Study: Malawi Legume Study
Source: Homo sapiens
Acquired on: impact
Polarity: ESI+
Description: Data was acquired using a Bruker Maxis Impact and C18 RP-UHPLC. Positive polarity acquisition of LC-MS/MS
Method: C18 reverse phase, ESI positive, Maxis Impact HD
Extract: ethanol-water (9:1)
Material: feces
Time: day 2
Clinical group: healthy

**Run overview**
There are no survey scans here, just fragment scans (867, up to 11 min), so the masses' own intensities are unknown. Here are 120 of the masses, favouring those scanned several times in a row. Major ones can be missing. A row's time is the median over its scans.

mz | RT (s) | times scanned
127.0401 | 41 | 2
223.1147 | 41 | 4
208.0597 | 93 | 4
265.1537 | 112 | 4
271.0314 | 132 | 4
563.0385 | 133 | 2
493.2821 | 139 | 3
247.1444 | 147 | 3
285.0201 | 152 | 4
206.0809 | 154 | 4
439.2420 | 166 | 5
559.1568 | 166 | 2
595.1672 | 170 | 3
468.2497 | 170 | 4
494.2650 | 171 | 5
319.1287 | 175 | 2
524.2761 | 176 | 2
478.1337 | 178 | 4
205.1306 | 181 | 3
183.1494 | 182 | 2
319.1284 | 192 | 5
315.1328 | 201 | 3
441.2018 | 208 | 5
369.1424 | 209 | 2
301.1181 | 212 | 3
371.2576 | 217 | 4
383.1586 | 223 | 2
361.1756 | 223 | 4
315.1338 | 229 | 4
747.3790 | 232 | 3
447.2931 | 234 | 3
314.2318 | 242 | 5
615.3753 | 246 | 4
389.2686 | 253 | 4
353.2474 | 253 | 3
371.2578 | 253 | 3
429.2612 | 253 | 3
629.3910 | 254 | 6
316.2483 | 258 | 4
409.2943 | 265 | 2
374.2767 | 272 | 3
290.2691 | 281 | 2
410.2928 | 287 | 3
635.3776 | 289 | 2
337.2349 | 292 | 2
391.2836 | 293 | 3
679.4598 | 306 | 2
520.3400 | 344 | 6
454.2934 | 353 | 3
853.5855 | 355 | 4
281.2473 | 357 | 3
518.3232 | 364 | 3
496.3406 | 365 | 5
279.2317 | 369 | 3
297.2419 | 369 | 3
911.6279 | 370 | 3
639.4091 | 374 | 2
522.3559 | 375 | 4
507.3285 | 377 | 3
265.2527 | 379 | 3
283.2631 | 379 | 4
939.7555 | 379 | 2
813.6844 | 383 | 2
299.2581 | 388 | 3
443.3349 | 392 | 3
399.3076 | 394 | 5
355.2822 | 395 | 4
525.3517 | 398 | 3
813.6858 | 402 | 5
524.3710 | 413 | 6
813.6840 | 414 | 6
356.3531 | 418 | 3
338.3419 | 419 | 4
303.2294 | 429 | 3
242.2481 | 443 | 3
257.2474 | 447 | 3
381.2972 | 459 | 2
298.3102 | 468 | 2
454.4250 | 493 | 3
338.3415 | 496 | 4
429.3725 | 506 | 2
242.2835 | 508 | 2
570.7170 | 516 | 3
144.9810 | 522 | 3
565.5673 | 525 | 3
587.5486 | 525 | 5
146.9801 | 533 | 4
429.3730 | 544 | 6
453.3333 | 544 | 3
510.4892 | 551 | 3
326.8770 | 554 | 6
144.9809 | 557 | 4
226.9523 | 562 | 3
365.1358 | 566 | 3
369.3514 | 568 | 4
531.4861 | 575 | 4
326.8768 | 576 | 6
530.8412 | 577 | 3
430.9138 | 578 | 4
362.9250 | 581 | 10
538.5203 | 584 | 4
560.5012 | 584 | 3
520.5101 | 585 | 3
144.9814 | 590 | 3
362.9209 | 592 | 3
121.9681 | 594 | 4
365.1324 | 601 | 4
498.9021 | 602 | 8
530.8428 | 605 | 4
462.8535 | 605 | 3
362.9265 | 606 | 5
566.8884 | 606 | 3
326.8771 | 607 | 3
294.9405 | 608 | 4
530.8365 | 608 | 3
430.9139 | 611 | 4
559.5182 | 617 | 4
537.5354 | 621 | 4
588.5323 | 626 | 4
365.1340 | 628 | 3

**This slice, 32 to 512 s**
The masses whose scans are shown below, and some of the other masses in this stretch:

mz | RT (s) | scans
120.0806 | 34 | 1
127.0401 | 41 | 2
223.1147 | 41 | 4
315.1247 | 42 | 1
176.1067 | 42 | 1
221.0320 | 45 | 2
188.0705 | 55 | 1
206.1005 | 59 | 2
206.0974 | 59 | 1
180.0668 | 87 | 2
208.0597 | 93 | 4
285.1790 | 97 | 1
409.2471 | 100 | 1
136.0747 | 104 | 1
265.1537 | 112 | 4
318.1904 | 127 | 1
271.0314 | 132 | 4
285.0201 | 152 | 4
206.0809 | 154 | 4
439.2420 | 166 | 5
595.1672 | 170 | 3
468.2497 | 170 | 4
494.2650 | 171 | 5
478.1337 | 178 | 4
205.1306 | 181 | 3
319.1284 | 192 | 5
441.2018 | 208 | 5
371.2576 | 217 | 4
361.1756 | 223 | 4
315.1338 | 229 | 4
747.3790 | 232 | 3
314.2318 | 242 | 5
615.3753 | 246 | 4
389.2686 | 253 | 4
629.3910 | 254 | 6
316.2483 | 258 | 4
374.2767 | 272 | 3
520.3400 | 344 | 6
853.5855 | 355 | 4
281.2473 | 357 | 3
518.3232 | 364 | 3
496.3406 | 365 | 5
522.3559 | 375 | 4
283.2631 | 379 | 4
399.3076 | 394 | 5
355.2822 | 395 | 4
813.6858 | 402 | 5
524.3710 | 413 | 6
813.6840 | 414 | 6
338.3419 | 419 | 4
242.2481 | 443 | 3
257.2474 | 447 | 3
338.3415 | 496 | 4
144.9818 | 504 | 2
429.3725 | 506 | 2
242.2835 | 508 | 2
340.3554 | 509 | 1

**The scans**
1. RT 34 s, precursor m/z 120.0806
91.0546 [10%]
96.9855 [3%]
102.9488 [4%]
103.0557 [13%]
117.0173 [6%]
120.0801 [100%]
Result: Best ion formula, uncertain: C8H10N+. A better scan would help confirm this.

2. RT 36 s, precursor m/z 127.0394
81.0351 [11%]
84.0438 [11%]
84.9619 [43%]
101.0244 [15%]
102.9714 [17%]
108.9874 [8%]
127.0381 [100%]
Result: Best ion formula, uncertain: C6H7O3+. A better scan would help confirm this.

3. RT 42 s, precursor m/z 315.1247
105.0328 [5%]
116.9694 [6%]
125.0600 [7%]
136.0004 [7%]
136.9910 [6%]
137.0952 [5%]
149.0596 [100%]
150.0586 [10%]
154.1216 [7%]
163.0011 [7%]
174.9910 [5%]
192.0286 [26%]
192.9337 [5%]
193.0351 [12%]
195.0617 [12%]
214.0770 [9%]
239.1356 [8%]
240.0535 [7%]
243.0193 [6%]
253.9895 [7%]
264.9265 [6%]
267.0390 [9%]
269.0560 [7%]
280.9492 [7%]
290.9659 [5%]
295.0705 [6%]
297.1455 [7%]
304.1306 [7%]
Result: Likely Diethylene glycol dibenzoate, O=C(OCCOCCOC(=O)c1ccccc1)c1ccccc1 (C18H18O5, [M+H]+). A better scan would help confirm this.
Structure candidates for C18H18O5 [M+H]+, most likely first:
0.85 Diethylene glycol dibenzoate, O=C(OCCOCCOC(=O)c1ccccc1)c1ccccc1
0.15 other

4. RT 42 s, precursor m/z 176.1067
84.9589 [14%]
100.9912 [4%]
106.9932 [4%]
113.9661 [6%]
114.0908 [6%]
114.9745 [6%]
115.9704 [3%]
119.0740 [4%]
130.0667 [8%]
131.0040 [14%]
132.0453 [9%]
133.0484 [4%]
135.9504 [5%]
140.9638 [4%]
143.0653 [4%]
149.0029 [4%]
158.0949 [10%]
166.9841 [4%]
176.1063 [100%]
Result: Best ion formula, uncertain: C11H14NO+.

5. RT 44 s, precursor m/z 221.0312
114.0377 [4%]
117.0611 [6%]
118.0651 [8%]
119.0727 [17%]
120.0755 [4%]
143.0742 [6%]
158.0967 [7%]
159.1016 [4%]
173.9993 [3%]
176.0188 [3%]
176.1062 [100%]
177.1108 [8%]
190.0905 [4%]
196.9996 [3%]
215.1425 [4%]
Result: No annotation.

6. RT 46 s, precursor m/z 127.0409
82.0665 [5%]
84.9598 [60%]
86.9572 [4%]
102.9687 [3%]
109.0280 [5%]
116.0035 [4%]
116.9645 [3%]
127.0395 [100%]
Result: Reads as inorganic or metal-containing ion.

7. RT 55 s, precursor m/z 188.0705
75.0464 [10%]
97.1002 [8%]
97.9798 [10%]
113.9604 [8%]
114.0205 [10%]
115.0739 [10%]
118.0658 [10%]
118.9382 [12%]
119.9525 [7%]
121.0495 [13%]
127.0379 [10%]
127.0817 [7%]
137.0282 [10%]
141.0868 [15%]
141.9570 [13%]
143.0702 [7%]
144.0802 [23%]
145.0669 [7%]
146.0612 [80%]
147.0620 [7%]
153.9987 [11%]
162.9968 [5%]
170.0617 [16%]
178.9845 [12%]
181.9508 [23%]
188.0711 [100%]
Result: Composition C11H10NO2+; not identified further.

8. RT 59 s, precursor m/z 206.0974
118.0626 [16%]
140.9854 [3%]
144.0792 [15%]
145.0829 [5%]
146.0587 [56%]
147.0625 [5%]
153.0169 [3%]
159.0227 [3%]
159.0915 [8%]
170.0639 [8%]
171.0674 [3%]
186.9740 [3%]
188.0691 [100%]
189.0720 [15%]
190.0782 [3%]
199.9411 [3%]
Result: Best ion formula, uncertain: C15H12N+. May be an in-source fragment. Some main peaks are unassigned, so the spectrum may be mixed.

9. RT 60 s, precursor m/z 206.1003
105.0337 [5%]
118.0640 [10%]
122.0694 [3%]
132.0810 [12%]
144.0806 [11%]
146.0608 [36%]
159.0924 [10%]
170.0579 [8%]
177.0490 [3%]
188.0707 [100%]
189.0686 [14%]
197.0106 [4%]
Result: By mass alone: 144.0806 C10H10N+, 132.0810 C9H10N+.

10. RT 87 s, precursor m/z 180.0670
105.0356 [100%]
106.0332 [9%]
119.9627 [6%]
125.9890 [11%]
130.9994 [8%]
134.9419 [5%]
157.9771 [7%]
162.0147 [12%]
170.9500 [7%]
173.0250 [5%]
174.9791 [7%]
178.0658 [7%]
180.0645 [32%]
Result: Best ion formula, uncertain: C9H10NO3+. A better scan would help confirm this. Some main peaks are unassigned, so the spectrum may be mixed.

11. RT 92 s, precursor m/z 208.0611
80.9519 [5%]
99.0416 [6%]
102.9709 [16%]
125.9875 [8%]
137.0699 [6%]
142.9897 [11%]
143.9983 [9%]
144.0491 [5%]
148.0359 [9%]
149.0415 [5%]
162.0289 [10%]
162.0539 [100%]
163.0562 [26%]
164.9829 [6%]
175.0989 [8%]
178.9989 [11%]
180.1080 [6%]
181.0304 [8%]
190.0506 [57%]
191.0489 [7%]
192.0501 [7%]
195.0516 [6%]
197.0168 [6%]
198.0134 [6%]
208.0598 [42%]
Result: Likely formula C10H9NO4 ([M+H]+, ion C10H10NO4+). A better scan would help confirm this.
Structure candidates for C10H9NO4 [M+H]+, most likely first:
0.15 2-(6-hydroxy-2-oxo-1,3-dihydroindol-3-yl)acetic acid, O=C(O)CC1C(=O)Nc2cc(O)ccc21
0.06 2-(5-hydroxy-2-oxo-1,3-dihydroindol-3-yl)acetic acid, O=C(O)CC1C(=O)Nc2ccc(O)cc21 (in silico)
0.79 other

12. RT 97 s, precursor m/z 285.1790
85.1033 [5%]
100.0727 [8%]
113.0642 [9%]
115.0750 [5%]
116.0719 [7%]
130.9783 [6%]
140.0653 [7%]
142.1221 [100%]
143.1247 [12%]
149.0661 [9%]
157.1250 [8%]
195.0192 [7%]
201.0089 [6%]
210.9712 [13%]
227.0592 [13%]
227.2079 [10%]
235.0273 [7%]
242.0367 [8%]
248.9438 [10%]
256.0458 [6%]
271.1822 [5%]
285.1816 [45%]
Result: Likely formula C14H24N2O4 ([M+H]+, ion C14H25N2O4+). A better scan would help confirm this.

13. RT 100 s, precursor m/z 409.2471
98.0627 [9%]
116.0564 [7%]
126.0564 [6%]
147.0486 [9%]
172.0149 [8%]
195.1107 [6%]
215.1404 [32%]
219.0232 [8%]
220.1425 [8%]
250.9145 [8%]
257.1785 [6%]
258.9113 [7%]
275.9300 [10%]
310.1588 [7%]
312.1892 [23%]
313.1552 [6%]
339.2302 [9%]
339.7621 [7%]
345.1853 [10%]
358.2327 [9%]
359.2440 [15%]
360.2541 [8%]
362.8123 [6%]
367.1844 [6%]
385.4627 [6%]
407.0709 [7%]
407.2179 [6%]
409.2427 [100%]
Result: Best ion formula, uncertain: C20H33N4O5+. A better scan would help confirm this.

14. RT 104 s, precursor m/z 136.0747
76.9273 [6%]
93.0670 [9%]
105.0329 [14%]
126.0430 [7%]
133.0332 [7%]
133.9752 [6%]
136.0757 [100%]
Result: Best ion formula, uncertain: C8H10NO+. A better scan would help confirm this.

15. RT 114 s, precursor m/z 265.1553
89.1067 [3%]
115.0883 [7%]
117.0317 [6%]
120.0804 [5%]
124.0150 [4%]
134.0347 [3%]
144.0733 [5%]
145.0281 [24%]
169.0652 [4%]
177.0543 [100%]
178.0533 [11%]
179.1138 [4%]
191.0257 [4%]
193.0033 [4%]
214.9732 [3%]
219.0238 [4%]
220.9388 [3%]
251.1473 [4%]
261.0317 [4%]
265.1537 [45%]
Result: Likely Feruloylputrescine, COc1cc(C=CC(=O)NCCCCN)ccc1O (C14H20N2O3, [M+H]+). Likely class: Cinnamic acids and derivatives. A better scan would help confirm this.
Structure candidates for C14H20N2O3 [M+H]+, most likely first:
0.74 Feruloylputrescine, COc1cc(C=CC(=O)NCCCCN)ccc1O
0.26 other

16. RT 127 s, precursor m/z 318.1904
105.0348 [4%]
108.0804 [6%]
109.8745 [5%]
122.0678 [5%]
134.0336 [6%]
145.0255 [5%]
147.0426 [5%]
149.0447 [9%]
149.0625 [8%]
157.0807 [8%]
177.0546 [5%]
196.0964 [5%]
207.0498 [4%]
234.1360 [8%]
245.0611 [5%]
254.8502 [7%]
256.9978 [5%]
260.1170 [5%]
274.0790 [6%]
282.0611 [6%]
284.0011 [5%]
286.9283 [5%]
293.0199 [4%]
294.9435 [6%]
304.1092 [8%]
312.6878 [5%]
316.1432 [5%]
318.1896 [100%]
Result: Composition C15H28NO6+; not identified further. A better scan would help confirm this.

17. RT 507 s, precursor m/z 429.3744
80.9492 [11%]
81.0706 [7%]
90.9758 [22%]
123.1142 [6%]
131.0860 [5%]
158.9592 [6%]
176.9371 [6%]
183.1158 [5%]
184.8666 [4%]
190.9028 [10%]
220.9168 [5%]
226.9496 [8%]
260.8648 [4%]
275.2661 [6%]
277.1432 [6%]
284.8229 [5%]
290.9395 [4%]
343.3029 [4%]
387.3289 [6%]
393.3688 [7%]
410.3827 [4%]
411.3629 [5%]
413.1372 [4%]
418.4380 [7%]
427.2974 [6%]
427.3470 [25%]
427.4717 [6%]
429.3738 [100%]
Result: Best ion formula, uncertain: C29H49O2+. A better scan would help confirm this.

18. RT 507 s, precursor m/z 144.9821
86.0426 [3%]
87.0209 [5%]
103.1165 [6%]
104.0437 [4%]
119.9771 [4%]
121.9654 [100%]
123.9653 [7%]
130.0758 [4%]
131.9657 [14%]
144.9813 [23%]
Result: Reads as inorganic or metal-containing ion.

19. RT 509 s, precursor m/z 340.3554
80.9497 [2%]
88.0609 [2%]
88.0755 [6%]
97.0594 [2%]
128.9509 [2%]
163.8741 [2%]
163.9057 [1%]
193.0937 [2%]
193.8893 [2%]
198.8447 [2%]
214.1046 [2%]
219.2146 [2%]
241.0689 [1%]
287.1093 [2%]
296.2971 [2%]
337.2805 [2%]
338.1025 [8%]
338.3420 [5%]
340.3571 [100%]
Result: Best ion formula, uncertain: C22H46NO+. A better scan would help confirm this.

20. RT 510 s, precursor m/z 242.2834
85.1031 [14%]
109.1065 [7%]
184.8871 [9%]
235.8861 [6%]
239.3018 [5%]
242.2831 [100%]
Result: Best ion formula, uncertain: C16H36N+.

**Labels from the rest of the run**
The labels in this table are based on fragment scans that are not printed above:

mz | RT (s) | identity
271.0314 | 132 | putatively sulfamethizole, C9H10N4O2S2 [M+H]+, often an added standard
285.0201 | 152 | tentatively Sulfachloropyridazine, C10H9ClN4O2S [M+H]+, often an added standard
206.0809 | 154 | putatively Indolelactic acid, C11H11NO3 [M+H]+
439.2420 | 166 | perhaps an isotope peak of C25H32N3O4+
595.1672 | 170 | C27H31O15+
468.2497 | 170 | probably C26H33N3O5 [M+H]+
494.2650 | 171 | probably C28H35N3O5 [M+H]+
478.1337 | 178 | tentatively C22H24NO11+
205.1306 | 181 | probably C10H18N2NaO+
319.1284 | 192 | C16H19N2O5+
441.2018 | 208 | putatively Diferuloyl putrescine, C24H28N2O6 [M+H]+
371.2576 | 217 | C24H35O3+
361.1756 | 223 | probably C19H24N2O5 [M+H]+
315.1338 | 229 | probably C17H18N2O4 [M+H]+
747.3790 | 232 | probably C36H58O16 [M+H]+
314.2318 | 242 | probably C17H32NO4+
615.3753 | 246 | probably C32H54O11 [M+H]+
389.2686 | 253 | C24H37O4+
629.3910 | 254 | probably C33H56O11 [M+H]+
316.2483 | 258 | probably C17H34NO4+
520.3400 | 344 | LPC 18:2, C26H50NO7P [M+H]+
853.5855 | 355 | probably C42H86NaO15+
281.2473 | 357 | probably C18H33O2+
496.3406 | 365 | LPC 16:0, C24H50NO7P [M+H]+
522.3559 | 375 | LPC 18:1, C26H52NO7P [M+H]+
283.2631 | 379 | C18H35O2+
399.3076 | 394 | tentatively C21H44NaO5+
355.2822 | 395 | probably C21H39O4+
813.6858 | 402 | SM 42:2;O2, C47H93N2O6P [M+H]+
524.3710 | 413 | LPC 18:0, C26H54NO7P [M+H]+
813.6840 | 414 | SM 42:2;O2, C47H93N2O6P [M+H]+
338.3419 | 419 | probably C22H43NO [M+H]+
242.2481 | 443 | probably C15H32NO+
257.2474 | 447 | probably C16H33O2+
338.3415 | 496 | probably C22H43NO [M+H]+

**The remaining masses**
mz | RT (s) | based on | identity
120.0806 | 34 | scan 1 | tentatively C8H10N+
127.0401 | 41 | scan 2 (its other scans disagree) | tentatively C6H7O3+
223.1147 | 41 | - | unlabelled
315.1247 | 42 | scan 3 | likely Diethylene glycol dibenzoate, C18H18O5 [M+H]+, usually a lab contaminant
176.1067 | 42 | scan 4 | tentatively C11H14NO+
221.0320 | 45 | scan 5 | unlabelled
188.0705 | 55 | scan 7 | probably C11H10NO2+
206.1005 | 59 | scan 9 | unlabelled
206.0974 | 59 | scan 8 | tentatively C15H12N+ (the spectrum may be mixed)
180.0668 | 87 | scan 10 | tentatively C9H10NO3+ (the spectrum may be mixed)
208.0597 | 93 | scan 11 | probably C10H9NO4 [M+H]+
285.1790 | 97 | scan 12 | probably C14H24N2O4 [M+H]+
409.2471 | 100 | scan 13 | tentatively C20H33N4O5+
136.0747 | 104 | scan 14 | tentatively C8H10NO+
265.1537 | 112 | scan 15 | likely Feruloylputrescine, C14H20N2O3 [M+H]+
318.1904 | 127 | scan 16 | probably C15H28NO6+
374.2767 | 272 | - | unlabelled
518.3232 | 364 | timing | probably [M+Na]+ of the molecule that gives 496.3406 (LPC 16:0)
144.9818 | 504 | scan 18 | probably an inorganic or metal-containing ion
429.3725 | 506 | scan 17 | tentatively C29H49O2+
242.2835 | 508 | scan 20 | tentatively C16H36N+
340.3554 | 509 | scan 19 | tentatively C22H46NO+

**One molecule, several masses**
- At 365 s, 2 masses probably come from one molecule, LPC 16:0 (C24H50NO7P): 496.3406 [M+H]+ and 518.3232 [M+Na]+.